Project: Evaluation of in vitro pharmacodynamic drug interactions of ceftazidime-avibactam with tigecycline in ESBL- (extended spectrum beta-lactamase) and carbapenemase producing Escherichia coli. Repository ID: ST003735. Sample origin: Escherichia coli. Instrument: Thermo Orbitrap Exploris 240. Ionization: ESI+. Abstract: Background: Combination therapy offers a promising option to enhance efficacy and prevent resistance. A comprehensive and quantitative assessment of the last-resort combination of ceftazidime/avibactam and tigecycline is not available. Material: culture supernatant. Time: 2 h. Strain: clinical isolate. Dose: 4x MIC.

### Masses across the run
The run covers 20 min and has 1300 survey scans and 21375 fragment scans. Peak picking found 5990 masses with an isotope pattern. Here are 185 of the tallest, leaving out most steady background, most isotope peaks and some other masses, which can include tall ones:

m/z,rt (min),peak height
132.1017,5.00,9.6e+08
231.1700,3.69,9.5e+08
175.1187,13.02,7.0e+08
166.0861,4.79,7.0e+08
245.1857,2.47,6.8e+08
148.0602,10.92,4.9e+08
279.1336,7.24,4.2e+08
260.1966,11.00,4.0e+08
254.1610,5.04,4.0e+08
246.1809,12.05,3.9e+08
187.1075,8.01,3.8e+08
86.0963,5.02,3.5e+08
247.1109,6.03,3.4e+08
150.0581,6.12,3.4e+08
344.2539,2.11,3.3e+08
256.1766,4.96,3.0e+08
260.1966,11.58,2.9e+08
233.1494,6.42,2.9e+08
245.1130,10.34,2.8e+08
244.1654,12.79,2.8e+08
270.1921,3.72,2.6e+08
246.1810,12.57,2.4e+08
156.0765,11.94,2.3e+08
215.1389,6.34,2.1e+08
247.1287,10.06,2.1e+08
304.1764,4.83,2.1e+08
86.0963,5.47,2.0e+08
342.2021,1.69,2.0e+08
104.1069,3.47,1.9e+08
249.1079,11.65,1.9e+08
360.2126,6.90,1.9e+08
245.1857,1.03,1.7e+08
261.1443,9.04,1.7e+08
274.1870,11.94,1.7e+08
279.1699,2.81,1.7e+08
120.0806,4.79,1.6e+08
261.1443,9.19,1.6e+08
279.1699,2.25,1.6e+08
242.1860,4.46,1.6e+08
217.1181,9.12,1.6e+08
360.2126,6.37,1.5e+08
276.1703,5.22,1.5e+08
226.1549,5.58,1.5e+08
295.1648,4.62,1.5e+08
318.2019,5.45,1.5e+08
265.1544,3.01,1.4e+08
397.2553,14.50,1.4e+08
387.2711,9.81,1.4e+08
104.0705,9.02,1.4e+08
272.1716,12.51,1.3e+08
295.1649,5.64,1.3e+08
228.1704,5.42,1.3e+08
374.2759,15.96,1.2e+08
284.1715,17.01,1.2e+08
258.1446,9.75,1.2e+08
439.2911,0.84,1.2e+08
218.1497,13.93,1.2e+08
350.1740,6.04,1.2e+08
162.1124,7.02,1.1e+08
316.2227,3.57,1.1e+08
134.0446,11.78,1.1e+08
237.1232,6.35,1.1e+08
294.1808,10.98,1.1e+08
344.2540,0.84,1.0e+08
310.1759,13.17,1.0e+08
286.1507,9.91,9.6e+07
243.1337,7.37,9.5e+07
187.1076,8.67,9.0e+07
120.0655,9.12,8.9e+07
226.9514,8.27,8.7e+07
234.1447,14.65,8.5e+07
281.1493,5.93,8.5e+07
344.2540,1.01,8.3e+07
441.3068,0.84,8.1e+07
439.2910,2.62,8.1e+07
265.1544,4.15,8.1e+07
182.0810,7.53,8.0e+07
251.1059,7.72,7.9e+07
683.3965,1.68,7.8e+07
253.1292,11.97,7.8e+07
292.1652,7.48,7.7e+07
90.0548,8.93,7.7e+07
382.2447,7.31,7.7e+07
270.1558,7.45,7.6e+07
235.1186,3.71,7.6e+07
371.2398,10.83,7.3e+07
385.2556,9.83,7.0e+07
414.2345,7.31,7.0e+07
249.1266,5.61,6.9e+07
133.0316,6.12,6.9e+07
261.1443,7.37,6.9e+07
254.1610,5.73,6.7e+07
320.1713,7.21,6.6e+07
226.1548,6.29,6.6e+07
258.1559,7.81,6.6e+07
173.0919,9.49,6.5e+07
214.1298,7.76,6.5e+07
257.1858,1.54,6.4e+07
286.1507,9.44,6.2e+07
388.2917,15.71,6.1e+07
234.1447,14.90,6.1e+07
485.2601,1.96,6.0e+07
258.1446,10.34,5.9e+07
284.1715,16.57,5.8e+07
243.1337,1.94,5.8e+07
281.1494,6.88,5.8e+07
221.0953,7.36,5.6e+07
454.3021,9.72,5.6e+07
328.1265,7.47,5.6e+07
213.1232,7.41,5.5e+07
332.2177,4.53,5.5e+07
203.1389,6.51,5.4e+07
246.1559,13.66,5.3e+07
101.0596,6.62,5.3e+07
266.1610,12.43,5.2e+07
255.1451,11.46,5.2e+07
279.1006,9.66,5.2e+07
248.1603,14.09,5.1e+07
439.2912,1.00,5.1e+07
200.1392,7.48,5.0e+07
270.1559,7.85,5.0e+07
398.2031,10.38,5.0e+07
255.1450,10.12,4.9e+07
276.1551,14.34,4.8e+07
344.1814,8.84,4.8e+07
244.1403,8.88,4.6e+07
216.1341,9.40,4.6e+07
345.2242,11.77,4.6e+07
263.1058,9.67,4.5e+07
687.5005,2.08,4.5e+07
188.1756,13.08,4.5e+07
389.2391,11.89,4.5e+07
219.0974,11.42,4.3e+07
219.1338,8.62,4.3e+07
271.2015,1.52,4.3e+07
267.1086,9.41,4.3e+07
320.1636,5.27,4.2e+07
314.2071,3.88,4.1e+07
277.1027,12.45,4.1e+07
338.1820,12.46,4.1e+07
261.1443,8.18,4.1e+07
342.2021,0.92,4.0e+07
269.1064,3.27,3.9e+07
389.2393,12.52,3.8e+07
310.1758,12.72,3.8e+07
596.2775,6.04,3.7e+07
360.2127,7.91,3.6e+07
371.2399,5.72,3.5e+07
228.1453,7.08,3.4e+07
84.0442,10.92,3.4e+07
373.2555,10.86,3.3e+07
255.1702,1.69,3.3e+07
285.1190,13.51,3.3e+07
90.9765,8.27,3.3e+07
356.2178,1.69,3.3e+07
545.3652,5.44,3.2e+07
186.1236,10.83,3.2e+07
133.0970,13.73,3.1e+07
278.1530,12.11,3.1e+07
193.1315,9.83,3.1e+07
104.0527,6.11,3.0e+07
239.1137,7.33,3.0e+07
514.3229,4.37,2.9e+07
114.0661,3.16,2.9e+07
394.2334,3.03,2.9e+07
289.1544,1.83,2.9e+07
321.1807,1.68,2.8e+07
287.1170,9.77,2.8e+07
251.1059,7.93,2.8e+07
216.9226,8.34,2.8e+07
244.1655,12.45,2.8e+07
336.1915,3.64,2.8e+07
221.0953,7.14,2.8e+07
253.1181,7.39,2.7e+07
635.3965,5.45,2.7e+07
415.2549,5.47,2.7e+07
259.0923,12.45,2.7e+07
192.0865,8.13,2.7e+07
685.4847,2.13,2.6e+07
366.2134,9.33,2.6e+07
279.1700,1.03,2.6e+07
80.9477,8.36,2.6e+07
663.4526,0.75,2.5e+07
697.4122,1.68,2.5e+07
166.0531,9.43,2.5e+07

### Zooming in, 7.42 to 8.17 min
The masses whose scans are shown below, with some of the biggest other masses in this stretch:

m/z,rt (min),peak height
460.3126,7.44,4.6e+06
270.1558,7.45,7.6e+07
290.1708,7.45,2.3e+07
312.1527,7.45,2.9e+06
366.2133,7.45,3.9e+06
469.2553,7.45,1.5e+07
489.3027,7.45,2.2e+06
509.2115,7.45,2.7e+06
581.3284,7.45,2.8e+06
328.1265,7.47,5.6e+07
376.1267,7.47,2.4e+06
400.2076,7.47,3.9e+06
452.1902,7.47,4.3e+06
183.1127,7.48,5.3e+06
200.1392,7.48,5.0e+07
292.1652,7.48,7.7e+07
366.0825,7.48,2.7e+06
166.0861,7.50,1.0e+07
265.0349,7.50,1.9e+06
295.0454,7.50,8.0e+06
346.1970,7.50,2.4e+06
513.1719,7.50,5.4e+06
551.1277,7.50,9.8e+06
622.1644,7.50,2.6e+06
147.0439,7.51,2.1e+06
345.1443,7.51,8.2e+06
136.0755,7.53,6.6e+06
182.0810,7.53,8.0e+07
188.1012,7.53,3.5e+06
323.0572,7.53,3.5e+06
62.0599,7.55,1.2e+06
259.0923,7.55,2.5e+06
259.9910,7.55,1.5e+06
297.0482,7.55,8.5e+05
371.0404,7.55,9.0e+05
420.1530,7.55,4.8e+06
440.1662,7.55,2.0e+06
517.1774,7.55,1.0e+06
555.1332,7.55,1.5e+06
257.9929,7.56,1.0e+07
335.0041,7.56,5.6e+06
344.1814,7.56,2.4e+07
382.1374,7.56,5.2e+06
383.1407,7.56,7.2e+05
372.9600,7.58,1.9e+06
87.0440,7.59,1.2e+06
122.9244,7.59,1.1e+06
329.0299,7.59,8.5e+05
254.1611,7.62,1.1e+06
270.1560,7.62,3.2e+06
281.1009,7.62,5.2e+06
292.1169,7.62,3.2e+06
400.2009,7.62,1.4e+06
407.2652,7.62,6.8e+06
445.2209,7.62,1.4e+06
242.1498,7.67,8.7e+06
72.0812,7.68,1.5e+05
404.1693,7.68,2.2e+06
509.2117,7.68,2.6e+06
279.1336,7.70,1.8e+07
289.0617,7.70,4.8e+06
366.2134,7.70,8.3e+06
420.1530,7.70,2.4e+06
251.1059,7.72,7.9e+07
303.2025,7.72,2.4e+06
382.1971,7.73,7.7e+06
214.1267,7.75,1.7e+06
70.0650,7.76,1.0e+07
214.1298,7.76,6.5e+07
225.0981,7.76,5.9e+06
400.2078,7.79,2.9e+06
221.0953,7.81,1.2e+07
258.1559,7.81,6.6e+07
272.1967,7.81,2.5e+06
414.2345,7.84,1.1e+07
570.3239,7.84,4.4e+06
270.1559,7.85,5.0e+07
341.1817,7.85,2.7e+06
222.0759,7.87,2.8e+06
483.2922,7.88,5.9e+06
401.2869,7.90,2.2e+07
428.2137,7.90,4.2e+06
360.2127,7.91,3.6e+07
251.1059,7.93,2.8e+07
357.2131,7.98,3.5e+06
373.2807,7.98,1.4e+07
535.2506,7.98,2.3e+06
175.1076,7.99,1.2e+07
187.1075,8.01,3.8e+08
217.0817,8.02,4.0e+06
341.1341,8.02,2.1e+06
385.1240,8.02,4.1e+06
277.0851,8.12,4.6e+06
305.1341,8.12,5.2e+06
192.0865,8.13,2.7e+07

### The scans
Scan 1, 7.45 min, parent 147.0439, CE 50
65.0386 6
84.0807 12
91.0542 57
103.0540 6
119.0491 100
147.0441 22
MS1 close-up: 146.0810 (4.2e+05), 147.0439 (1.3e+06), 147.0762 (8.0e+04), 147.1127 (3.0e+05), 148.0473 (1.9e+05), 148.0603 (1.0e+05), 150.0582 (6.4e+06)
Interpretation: The ion is best explained as C9H7O2+.
Annotated peaks: 147.0441 C9H7O2+ precursor; 119.0491 C8H7O+ (CO lost); 103.0540 C8H7+ (CO2 lost); 91.0542 C7H7+ (C2O2 lost); 65.0386 C5H5+ (C4H2O2 lost)

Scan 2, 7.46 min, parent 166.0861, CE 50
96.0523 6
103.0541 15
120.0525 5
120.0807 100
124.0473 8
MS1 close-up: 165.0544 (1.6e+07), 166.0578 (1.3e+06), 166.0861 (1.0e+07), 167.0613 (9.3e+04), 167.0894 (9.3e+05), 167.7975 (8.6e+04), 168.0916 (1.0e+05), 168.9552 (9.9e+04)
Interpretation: C9H11NO2, seen as [M+H]+. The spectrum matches Phenylalanine, NC(Cc1ccccc1)C(=O)O (MSI level 2). (Carboxylic acids and derivatives).
Annotated peaks: 120.0807 C8H10N+ (CH2O2 lost); 103.0541 C8H7+ (CH5NO2 lost)

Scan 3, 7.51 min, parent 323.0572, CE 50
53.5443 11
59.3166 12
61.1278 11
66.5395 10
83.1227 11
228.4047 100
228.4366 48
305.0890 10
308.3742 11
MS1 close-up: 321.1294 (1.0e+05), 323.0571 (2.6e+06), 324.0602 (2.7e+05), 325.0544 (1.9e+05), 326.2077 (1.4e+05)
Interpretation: Tentative composition C11H16KN4O3S+. This ion alone may not settle the call. Much of the strong signal is not assigned to this ion.

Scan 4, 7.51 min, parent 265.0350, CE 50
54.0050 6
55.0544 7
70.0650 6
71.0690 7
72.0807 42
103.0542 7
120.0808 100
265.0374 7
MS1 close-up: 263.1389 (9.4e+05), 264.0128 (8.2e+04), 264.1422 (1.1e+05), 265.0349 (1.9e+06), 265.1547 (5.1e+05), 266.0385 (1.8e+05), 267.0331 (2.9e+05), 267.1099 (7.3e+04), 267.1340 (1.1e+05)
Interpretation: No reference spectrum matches. Formula: undetermined. Fragments with one fitting formula: 103.0542 C8H7+, 55.0544 C4H7+.

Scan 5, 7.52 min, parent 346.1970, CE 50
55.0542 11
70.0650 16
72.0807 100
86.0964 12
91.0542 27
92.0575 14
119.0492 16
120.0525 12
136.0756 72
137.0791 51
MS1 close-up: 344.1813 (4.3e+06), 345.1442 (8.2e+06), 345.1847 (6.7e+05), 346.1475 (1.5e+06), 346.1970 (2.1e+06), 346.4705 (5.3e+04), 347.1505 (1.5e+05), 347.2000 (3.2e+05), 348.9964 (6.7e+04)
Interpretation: Tentatively Glu-Val-Val, CC(C)C(NC(=O)C(NC(=O)C(N)CCC(=O)O)C(C)C)C(=O)O or a related isomer (C15H27N3O6, [M+H]+).
Annotated peaks: 136.0756 C8H10NO+; 119.0492 C8H7O+; 91.0542 C7H7+; 86.0964 C5H12N+; 72.0807 C4H10N+; 70.0650 C4H8N+; 55.0542 C4H7+
Ranked candidates for C15H27N3O6 [M+H]+: Glu-Val-Val, CC(C)C(NC(=O)C(NC(=O)C(N)CCC(=O)O)C(C)C)C(=O)O (9%); Val-Glu-Val, CC(C)C(N)C(=O)NC(CCC(=O)O)C(=O)NC(C(=O)O)C(C)C (8%); Val-Val-Glu, CC(C)C(N)C(=O)NC(C(=O)NC(CCC(=O)O)C(=O)O)C(C)C (4%); something else (79%)

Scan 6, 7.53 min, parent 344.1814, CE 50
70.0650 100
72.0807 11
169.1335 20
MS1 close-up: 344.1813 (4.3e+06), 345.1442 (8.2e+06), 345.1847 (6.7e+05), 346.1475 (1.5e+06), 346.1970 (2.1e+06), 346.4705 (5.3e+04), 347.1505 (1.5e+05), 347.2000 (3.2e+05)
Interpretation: Likely Pro-Val-Glu, CC(C)C(NC(=O)C1CCCN1)C(=O)NC(CCC(=O)O)C(=O)O or a close isomer (C15H25N3O6, [M+H]+).
Annotated peaks: 169.1335 C9H17N2O+; 72.0807 C4H10N+; 70.0650 C4H8N+

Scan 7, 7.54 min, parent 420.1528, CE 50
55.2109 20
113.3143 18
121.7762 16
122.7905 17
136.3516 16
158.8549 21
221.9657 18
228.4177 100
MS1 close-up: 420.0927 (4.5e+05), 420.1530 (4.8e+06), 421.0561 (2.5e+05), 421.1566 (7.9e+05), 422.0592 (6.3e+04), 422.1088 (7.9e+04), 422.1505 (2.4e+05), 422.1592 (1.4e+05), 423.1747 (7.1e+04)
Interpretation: Composition C18H27KN3O6+; not identified further. This ion alone may not settle the call. Much of the strong signal is not assigned to this ion.

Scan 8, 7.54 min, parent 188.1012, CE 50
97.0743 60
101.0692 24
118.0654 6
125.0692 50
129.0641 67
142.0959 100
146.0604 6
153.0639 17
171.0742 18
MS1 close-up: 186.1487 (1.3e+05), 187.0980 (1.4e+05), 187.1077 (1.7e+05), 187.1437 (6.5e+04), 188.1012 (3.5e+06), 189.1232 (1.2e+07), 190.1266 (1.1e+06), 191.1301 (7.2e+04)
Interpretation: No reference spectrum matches. Formula: undetermined. Losses from the precursor: NH3 to 171.0742, H2O + NH3 to 153.0639, CH2O2 to 142.0959.

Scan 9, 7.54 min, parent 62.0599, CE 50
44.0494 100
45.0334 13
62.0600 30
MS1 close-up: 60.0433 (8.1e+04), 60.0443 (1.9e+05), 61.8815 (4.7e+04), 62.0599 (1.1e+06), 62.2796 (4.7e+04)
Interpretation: C2H7NO, seen as [M+H]+; assigned to Ethanolamine, NCCO. Likely class: Organonitrogen compounds.
Annotated peaks: 62.0600 C2H8NO+ precursor; 45.0334 C2H5O+ (NH3 lost); 44.0494 C2H6N+ (H2O lost)
Ranked candidates for C2H7NO [M+H]+: Ethanolamine, NCCO (94%); something else (6%)

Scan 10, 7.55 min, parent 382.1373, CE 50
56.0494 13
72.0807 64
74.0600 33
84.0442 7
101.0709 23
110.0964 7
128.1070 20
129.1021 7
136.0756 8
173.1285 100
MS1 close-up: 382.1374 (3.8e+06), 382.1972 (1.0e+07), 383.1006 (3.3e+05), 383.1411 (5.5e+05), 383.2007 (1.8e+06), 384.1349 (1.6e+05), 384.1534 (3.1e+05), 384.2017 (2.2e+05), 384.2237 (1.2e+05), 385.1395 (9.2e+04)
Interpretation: Elutes with scan 6, and the two masses fit one molecule, C15H25N3O6, as [M+H]+ there and [M+K]+ here. Tentatively Pro-Val-Glu, CC(C)C(NC(=O)C1CCCN1)C(=O)NC(CCC(=O)O)C(=O)O or a related isomer (C15H25N3O6, [M+K]+). This ion alone may not settle the call. The spectrum may be mixed.
Annotated peaks: 173.1285 C8H17N2O2+; 136.0756 C8H10NO+; 129.1021 C6H13N2O+; 128.1070 C7H14NO+; 110.0964 C7H12N+; 101.0709 C4H9N2O+; 84.0442 C4H6NO+; 74.0600 C3H8NO+; 72.0807 C4H10N+; 56.0494 C3H6N+

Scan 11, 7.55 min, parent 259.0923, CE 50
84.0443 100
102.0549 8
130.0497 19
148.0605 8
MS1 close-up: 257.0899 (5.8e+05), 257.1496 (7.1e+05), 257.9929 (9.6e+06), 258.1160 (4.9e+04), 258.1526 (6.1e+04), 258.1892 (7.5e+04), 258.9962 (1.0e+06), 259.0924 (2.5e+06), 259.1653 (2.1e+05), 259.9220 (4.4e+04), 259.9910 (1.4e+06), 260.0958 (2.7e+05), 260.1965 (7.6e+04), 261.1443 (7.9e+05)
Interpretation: Tentatively Glu-glu, NC(CCC(=O)O)C(=O)NC(CCC(=O)O)C(=O)O or a related isomer (C10H16N2O7, [M+H-H2O]+). Likely class: Carboxylic acids and derivatives.
Annotated peaks: 148.0605 C5H10NO4+; 130.0497 C5H8NO3+; 102.0549 C4H8NO2+; 84.0443 C4H6NO+
Ranked candidates: Glu-glu, NC(CCC(=O)O)C(=O)NC(CCC(=O)O)C(=O)O as [M+H-H2O]+ (33%); PyroGlu-Glu, O=C(O)CCC(NC(=O)C1CCC(=O)N1)C(=O)O as [M+H]+ (17%); .gamma.-Glutamyl-L-glutamic Acid, NC(CCC(=O)NC(CCC(=O)O)C(=O)O)C(=O)O as [M+H-H2O]+ (8%); something else (42%)

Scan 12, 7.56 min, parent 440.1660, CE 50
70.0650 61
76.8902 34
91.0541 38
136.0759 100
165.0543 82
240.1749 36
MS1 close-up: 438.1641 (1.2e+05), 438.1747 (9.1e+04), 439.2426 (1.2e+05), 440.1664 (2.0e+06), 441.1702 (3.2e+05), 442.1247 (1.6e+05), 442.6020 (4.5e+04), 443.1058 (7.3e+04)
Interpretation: Tentative composition C19H26N3O9+. A better scan would help confirm this.
Annotated peaks: 240.1749 C17H22N+; 165.0543 C9H9O3+; 136.0759 C8H10NO+; 91.0541 C7H7+; 70.0650 C4H8N+

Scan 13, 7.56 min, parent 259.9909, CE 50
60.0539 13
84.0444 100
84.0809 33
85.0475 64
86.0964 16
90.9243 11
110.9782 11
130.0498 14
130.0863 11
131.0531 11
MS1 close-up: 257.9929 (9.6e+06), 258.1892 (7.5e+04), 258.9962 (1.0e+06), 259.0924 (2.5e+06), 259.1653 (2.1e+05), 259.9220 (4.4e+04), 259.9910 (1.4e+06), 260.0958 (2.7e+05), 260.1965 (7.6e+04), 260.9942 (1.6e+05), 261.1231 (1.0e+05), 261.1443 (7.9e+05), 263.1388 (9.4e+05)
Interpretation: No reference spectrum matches. Formula: undetermined.

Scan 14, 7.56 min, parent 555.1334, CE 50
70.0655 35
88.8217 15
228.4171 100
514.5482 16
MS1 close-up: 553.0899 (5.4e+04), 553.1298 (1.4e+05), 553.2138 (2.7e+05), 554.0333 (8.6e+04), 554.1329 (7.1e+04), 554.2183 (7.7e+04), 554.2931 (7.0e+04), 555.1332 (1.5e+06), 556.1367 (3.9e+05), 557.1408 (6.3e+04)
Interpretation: Tentative composition C20H28KN4O12+. This ion alone may not settle the call. Much of the strong signal is not assigned to this ion.

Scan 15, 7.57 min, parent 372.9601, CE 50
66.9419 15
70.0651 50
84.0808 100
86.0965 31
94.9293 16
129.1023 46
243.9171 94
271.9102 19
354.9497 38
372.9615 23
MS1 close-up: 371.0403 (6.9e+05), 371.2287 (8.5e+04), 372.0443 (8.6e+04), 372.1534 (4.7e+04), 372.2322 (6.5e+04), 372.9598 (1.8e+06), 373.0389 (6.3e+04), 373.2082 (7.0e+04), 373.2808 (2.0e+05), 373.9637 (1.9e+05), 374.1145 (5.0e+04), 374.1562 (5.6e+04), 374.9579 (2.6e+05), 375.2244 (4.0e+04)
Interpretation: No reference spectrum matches. Formula: undetermined. Losses from the precursor: H2O to 354.9497, C5H7NO3 to 243.9171. Fragments with one fitting formula: 129.1023 C6H13N2O+, 86.0965 C5H12N+, 84.0808 C5H10N+, 70.0651 C4H8N+.

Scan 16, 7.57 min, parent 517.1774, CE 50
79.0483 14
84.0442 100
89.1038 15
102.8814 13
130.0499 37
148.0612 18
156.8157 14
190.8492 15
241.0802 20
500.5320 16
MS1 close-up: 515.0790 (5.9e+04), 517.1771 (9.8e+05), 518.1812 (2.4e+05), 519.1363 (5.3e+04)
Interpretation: Tentative composition C20H29N4O12+. A better scan would help confirm this.
Annotated peaks: 148.0612 C5H10NO4+; 130.0499 C5H8NO3+; 84.0442 C4H6NO+

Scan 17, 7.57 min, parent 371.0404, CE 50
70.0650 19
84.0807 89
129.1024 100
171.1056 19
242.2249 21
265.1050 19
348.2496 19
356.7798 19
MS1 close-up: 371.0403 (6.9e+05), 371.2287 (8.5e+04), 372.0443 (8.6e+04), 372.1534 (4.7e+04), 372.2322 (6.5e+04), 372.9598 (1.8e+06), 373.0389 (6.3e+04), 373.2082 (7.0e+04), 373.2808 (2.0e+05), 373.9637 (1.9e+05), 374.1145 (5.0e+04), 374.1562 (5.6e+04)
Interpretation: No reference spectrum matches. Candidate ion formulas, none certain: C11H17ClN2O8P+ 0.09. Fragments with one fitting formula: 129.1024 C6H13N2O+, 84.0807 C5H10N+, 70.0650 C4H8N+.

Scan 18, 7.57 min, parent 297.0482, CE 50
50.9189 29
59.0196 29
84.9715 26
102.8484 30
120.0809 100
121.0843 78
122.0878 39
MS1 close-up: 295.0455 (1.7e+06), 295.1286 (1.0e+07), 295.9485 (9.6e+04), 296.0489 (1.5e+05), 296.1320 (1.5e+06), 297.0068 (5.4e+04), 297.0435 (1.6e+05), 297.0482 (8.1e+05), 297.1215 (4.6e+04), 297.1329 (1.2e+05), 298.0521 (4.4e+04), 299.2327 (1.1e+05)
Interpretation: Composition C10H14KN2O6+; not identified further. This ion alone may not settle the call. Much of the strong signal is not assigned to this ion.

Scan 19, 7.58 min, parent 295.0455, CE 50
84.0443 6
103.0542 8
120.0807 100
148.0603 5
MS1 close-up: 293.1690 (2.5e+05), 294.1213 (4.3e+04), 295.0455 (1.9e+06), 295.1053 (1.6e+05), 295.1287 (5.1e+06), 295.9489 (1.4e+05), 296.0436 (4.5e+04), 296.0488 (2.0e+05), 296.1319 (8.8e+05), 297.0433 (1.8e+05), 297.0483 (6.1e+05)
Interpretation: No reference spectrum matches. Formula: undetermined. Fragments with one fitting formula: 103.0542 C8H7+, 84.0443 C4H6NO+. The spectrum may be mixed.

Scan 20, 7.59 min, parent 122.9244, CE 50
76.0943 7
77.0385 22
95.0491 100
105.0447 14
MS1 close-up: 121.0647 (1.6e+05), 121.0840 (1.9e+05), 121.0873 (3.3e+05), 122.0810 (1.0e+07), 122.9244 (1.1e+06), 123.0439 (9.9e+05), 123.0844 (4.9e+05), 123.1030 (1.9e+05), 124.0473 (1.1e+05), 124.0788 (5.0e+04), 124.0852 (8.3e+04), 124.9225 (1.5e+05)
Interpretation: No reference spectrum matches. Formula: undetermined. The spectrum may be mixed.

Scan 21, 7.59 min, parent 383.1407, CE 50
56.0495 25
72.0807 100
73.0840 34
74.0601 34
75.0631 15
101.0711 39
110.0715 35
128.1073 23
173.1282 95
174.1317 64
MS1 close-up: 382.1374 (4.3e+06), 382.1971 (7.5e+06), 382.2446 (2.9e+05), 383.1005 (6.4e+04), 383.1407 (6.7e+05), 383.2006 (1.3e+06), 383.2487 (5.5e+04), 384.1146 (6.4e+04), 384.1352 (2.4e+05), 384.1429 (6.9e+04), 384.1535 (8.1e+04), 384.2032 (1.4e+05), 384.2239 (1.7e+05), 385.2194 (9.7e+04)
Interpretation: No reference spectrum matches. Formula: undetermined. Fragments with one fitting formula: 173.1282 C8H17N2O2+, 128.1073 C7H14NO+, 110.0715 C5H8N3+, 101.0711 C4H9N2O+, 74.0601 C3H8NO+, 72.0807 C4H10N+, 56.0495 C3H6N+. The spectrum may be mixed.

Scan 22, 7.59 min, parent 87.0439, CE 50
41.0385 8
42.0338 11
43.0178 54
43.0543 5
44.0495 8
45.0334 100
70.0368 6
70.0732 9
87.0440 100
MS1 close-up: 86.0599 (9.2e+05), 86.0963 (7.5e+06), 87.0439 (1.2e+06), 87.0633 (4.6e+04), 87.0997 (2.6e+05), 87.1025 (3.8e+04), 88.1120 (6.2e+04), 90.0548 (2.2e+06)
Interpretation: Composition C4H7O2+; not identified further.
Annotated peaks: 87.0440 C4H7O2+ precursor; 45.0334 C2H5O+ (C2H2O lost); 43.0543 C3H7+ (CO2 lost); 43.0178 C2H3O+ (C2H4O lost); 41.0385 C3H5+ (CH2O2 lost)
Ranked candidates for C4H8O3 [M+H-H2O]+: 3-hydroxybutyric acid, CC(O)CC(=O)O (22%); something else (78%)

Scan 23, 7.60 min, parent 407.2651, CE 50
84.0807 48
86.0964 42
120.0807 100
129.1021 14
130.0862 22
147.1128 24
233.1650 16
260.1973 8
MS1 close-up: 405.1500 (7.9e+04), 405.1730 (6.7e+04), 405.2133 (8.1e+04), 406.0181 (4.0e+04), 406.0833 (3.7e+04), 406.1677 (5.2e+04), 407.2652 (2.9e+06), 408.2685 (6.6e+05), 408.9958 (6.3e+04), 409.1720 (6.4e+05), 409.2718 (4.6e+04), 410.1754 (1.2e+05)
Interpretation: Tentatively phenylalanylleucyllysine, CC(C)CC(NC(=O)C(N)Cc1ccccc1)C(=O)NC(CCCCN)C(=O)O or a related isomer (C21H34N4O4, [M+H]+). Likely class: Polypeptides.
Annotated peaks: 260.1973 C12H26N3O3+; 233.1650 C14H21N2O+; 147.1128 C6H15N2O2+; 130.0862 C6H12NO2+; 129.1021 C6H13N2O+; 120.0807 C8H10N+; 86.0964 C5H12N+; 84.0807 C5H10N+

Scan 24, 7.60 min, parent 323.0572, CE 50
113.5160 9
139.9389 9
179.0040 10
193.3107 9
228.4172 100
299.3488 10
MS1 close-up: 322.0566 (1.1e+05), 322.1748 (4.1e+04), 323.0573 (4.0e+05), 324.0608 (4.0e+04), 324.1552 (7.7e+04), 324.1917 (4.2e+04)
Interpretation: Composition C11H16KN4O3S+; not identified further. This ion alone may not settle the call. Much of the strong signal is not assigned to this ion.

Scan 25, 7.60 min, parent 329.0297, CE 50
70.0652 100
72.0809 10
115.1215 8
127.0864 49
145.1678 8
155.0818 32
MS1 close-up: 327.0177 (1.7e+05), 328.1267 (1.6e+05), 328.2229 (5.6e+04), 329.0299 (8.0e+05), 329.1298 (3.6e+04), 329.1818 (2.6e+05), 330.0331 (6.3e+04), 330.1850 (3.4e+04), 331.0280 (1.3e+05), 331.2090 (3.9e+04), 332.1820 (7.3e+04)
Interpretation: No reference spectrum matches. Candidate ion formulas, none certain: C8H15N2O8P2+ 0.42. Fragments with one fitting formula: 127.0864 C6H11N2O+, 72.0809 C4H10N+, 70.0652 C4H8N+.

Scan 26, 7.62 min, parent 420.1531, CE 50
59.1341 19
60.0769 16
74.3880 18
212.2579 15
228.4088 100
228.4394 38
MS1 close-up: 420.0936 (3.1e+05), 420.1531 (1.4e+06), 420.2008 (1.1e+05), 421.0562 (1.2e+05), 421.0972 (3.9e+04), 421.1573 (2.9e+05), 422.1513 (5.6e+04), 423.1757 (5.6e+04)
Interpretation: Composition C18H27KN3O6+; not identified further. This ion alone may not settle the call. Much of the strong signal is not assigned to this ion.

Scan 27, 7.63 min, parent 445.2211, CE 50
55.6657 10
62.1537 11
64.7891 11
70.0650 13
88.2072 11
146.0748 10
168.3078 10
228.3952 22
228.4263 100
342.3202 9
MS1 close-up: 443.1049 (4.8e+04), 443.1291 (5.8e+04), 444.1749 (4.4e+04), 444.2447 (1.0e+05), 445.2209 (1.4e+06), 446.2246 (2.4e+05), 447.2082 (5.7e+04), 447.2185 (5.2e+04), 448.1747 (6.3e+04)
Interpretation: Appears at about the same time as scan 23, and together they fit one molecule, C21H34N4O4, as [M+H]+ there and [M+K]+ here. So this ion is probably C21H34KN4O4+.

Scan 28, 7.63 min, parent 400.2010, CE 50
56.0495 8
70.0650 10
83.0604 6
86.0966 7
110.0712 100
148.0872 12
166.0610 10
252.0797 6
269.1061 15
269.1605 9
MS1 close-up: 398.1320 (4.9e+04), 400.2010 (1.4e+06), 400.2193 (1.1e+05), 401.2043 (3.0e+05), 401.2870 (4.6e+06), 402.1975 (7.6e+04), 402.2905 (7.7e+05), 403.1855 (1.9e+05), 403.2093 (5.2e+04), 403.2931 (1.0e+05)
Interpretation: C17H30N5O4S+; most likely C17H29N5O4S as [M+H]+. No structure assigned.
Annotated peaks: 269.1605 C12H21N4O3+; 269.1061 C11H17N4O2S+; 252.0797 C11H14N3O2S+; 166.0610 C7H8N3O2+; 148.0872 C8H10N3+; 110.0712 C5H8N3+; 86.0966 C5H12N+; 83.0604 C4H7N2+; 70.0650 C4H8N+; 56.0495 C3H6N+
Ranked candidates for C17H29N5O4S [M+H]+: CCC(C)C(NC(=O)C(Cc1cnc[nH]1)NC(=O)C(N)CCSC)C(=O)O (7%); CSCCC(N)C(=O)NC(Cc1cnc[nH]1)C(=O)NC(CC(C)C)C(=O)O (6%); something else (87%)

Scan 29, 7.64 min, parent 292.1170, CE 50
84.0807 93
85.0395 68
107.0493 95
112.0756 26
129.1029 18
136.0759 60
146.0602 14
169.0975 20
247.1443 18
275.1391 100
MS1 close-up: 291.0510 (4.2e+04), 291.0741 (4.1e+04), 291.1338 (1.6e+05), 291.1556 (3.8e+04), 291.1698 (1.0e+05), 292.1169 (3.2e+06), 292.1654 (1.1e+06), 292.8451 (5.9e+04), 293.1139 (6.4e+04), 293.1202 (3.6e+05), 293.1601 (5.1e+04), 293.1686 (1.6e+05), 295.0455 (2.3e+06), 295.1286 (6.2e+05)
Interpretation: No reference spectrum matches. Formula: undetermined. Losses from the precursor: C6H10O4 to 146.0602. Fragments with one fitting formula: 169.0975 C8H13N2O2+, 136.0759 C8H10NO+, 112.0756 C6H10NO+, 107.0493 C7H7O+, 85.0395 C3H5N2O+, 84.0807 C5H10N+.

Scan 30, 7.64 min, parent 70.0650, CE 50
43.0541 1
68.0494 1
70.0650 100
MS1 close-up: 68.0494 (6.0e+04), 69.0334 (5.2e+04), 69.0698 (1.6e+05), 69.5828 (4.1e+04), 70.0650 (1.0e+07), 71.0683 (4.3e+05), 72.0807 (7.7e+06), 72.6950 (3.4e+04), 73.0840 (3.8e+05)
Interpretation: Composition C4H8N+; not identified further. May be an in-source fragment.
Annotated peaks: 70.0650 C4H8N+ precursor; 43.0541 C3H7+ (HCN lost)

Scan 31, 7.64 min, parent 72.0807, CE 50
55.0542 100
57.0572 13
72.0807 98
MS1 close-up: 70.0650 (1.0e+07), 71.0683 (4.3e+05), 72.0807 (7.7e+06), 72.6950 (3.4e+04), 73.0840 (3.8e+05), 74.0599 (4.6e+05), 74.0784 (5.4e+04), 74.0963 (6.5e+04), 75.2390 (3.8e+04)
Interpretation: Composition C4H10N+; not identified further. May be an in-source fragment.
Annotated peaks: 72.0807 C4H10N+ precursor; 55.0542 C4H7+ (NH3 lost)

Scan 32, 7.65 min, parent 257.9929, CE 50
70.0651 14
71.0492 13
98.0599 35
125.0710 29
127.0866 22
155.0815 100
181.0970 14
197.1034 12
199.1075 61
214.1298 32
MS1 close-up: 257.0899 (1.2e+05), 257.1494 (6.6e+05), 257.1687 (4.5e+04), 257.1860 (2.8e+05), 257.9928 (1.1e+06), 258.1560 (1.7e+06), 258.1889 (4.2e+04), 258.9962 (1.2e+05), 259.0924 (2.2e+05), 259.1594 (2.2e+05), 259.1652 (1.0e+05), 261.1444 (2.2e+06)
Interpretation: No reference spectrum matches. Formula: undetermined. The spectrum may be mixed.

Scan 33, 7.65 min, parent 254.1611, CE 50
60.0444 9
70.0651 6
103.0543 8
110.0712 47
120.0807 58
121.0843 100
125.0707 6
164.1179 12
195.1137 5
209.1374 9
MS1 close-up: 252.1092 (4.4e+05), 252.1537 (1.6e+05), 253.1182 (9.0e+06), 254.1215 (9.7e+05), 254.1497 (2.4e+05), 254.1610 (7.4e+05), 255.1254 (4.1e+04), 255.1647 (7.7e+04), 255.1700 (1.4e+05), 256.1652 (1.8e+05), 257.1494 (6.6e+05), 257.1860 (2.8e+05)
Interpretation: Tentative composition C11H20N5O2+. The call may need more than this one scan. The spectrum may be mixed.
Annotated peaks: 164.1179 C9H14N3+ (C2H6N2O2 lost); 125.0707 C6H9N2O+; 120.0807 C8H10N+; 110.0712 C5H8N3+; 103.0543 C8H7+; 70.0651 C4H8N+; 60.0444 C2H6NO+
Ranked candidates for C11H19N5O2 [M+H]+: Verpacamide A, NC(N)=NCCCC1NC(=O)C2CCCN2C1=O (41%); something else (59%)

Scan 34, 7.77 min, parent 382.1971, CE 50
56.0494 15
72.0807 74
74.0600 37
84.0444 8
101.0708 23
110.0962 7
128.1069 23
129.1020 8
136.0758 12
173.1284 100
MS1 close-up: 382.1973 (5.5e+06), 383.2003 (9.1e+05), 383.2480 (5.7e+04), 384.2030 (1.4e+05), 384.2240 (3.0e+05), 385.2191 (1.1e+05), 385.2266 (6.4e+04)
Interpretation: C18H28N3O6+; most likely C18H27N3O6 as [M+H]+. No structure assigned. Likely class: Polypeptides.
Annotated peaks: 173.1284 C8H17N2O2+; 136.0758 C8H10NO+; 129.1020 C6H13N2O+; 128.1069 C7H14NO+; 110.0962 C7H12N+; 101.0708 C4H9N2O+; 84.0444 C4H6NO+; 74.0600 C3H8NO+; 72.0807 C4H10N+; 56.0494 C3H6N+
Ranked candidates for C18H27N3O6 [M+H]+: Thr-Val-Tyr, CC(C)C(NC(=O)C(N)C(C)O)C(=O)NC(Cc1ccc(O)cc1)C(=O)O (50%); Val-Thr-Tyr, CC(C)C(N)C(=O)NC(C(=O)NC(Cc1ccc(O)cc1)C(=O)O)C(C)O (4%); something else (46%)

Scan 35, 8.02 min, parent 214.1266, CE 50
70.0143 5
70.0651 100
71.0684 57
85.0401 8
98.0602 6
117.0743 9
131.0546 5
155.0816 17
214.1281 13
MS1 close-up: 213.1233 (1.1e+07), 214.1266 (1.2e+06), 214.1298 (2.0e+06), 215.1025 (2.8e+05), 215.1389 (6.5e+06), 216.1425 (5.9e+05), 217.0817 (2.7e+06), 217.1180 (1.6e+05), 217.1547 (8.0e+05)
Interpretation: Tentatively Pro-Pro, O=C(O)C1CCCN1C(=O)C1CCCN1 or a related isomer (C10H16N2O3, [M+H]+). Likely class: Carboxylic acids and derivatives. The selected precursor is its M+1 isotope peak. The spectrum may be mixed.

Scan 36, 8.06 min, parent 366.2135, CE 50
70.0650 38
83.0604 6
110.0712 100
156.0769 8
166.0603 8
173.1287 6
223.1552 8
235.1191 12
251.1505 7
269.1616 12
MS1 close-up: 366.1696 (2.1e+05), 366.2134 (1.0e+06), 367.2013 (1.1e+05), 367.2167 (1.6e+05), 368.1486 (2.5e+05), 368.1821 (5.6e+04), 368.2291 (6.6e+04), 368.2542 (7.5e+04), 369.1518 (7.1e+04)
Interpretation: C17H28N5O4+; most likely C17H27N5O4 as [M+H]+. No structure assigned. Likely class: Carboxylic acids and derivatives.
Annotated peaks: 251.1505 C12H19N4O2+; 235.1191 C11H15N4O2+; 223.1552 C11H19N4O+; 173.1287 C8H17N2O2+; 166.0603 C7H8N3O2+; 156.0769 C6H10N3O2+; 110.0712 C5H8N3+; 83.0604 C4H7N2+; 70.0650 C4H8N+
Ranked candidates for C17H27N5O4 [M+H]+: CC(C)CC(NC(=O)C(Cc1cnc[nH]1)NC(=O)C1CCCN1)C(=O)O (29%); CCC(C)C(NC(=O)C(Cc1cnc[nH]1)NC(=O)C1CCCN1)C(=O)O (14%); something else (57%)

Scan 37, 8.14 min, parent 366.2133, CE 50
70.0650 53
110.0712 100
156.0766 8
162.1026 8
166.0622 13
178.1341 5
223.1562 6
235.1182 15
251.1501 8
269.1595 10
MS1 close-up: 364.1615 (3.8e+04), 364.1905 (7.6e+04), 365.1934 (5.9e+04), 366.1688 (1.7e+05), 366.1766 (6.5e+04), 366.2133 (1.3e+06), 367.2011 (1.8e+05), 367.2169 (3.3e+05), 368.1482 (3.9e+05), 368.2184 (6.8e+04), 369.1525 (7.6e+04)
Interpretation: C17H28N5O4+; most likely C17H27N5O4 as [M+H]+. No structure assigned. Likely class: Carboxylic acids and derivatives.
Annotated peaks: 251.1501 C12H19N4O2+; 235.1182 C11H15N4O2+; 178.1341 C10H16N3+; 166.0622 C9H10O3+•; 162.1026 C9H12N3+; 156.0766 C6H10N3O2+; 110.0712 C5H8N3+; 70.0650 C4H8N+
Ranked candidates for C17H27N5O4 [M+H]+: CC(C)CC(NC(=O)C(Cc1cnc[nH]1)NC(=O)C1CCCN1)C(=O)O (29%); CCC(C)C(NC(=O)C(Cc1cnc[nH]1)NC(=O)C1CCCN1)C(=O)O (14%); something else (57%)

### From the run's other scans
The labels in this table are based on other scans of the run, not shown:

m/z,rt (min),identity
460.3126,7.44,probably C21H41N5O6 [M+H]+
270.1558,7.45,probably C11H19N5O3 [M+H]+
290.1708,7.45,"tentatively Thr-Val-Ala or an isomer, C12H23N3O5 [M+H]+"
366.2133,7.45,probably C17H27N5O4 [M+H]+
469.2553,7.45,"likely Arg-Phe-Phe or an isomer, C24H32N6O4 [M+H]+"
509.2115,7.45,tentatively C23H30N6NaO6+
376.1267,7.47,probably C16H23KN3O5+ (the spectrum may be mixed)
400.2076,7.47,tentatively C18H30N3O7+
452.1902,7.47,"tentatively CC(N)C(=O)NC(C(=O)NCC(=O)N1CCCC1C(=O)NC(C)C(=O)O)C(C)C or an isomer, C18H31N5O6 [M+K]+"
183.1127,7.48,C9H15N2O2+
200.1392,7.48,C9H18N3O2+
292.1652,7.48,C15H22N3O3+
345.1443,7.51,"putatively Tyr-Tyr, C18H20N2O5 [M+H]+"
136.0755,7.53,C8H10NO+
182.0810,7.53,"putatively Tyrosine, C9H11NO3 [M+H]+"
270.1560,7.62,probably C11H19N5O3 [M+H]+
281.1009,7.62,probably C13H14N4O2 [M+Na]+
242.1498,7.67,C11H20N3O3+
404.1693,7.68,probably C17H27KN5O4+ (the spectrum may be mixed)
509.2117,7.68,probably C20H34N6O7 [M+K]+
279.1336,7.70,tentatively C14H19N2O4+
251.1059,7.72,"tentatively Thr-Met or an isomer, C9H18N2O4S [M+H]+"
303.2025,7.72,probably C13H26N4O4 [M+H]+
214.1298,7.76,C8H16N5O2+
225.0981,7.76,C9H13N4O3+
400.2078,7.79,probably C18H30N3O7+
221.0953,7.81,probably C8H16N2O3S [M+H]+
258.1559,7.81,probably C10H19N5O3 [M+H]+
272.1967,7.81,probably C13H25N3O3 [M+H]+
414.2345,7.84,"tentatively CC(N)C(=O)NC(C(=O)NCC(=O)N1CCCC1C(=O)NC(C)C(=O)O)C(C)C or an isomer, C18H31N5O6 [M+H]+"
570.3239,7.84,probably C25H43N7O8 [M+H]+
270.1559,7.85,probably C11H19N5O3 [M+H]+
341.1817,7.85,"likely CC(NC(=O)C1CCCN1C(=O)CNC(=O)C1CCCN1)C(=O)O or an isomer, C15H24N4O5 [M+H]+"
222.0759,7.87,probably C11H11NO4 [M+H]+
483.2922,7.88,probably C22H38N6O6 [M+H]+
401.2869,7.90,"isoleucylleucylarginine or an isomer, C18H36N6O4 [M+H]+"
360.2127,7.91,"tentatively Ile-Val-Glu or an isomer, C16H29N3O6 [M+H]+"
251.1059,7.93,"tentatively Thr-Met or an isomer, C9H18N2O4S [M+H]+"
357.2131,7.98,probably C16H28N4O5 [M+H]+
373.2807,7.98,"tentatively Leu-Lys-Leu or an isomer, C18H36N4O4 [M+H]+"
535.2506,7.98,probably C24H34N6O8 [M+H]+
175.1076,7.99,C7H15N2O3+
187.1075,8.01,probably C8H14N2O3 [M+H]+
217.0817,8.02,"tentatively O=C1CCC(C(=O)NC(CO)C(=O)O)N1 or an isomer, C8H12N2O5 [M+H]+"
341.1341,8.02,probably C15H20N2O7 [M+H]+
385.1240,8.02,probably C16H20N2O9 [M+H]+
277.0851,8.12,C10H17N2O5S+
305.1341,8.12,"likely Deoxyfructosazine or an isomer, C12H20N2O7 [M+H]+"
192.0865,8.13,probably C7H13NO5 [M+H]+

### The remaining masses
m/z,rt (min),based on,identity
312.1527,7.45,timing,probably [M+Na]+ of the molecule that gives 290.1708 (tentatively Thr-Val-Ala or an isomer)
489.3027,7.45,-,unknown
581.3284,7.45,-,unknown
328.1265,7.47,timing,probably [M+K]+ of the molecule that gives 290.1708 (tentatively Thr-Val-Ala or an isomer)
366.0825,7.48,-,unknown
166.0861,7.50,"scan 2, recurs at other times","putatively Phenylalanine, C9H11NO2 [M+H]+ (perhaps background, or a peak's tail)"
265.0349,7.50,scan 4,unknown
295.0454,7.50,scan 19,unknown
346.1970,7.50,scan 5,"tentatively Glu-Val-Val or an isomer, C15H27N3O6 [M+H]+"
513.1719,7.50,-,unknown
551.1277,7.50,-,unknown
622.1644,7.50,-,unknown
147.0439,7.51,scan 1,C9H7O2+
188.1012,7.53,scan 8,unknown
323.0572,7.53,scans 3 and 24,tentatively C11H16KN4O3S+ (the spectrum may be mixed)
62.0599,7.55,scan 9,"Ethanolamine, C2H7NO [M+H]+"
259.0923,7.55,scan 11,"tentatively Glu-glu or an isomer, C10H16N2O7 [M+H-H2O]+"
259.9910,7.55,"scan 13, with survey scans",probably an isotope peak of 257.9929
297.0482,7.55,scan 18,probably C10H14KN2O6+ (the spectrum may be mixed)
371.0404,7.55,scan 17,unknown
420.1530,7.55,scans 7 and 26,probably C18H27KN3O6+ (the spectrum may be mixed)
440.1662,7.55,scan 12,tentatively C19H26N3O9+
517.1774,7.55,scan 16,tentatively C20H29N4O12+
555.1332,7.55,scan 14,tentatively C20H28KN4O12+ (the spectrum may be mixed)
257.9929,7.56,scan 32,unknown
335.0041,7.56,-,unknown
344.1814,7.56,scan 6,"likely Pro-Val-Glu or an isomer, C15H25N3O6 [M+H]+"
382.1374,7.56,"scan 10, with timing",probably [M+K]+ of the molecule that gives 344.1814 (likely Pro-Val-Glu or an isomer)
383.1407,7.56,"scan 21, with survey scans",probably an isotope peak of 382.1374
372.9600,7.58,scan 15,unknown
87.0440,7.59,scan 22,C4H7O2+
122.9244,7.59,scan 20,unknown
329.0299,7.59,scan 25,unknown
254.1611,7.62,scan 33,tentatively C11H20N5O2+ (the spectrum may be mixed)
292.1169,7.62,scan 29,unknown
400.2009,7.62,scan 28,probably C17H29N5O4S [M+H]+
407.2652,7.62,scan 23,"tentatively phenylalanylleucyllysine or an isomer, C21H34N4O4 [M+H]+"
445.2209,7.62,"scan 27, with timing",probably [M+K]+ of the molecule that gives 407.2652 (tentatively phenylalanylleucyllysine or an isomer)
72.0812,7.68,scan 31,C4H10N+
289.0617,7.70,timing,probably [M+K]+ of the molecule that gives 251.1059 (tentatively Thr-Met or an isomer)
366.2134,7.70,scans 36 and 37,probably C17H27N5O4 [M+H]+
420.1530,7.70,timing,probably [M+K]+ of the molecule that gives 382.1971 (C18H27N3O6)
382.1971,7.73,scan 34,probably C18H27N3O6 [M+H]+
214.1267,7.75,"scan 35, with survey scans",probably an isotope peak of 213.1233
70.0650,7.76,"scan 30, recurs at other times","C4H8N+ (perhaps background, or a peak's tail)"
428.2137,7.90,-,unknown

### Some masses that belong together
- At 7.45 min, 3 masses probably come from one molecule, tentatively Thr-Val-Ala or an isomer (C12H23N3O5): 290.1708 [M+H]+, 312.1527 [M+Na]+ and 328.1265 [M+K]+.
- At 7.56 min, 2 masses probably come from one molecule, likely Pro-Val-Glu or an isomer (C15H25N3O6): 344.1814 [M+H]+ and 382.1374 [M+K]+.
- At 7.62 min, 2 masses probably come from one molecule, tentatively phenylalanylleucyllysine or an isomer (C21H34N4O4): 407.2652 [M+H]+ and 445.2209 [M+K]+.
- At 7.72 min, 2 masses probably come from one molecule, tentatively Thr-Met or an isomer (C9H18N2O4S): 251.1059 [M+H]+ and 289.0617 [M+K]+.
- At 7.73 min, 2 masses probably come from one molecule, C18H27N3O6: 382.1971 [M+H]+ and 420.1530 [M+K]+.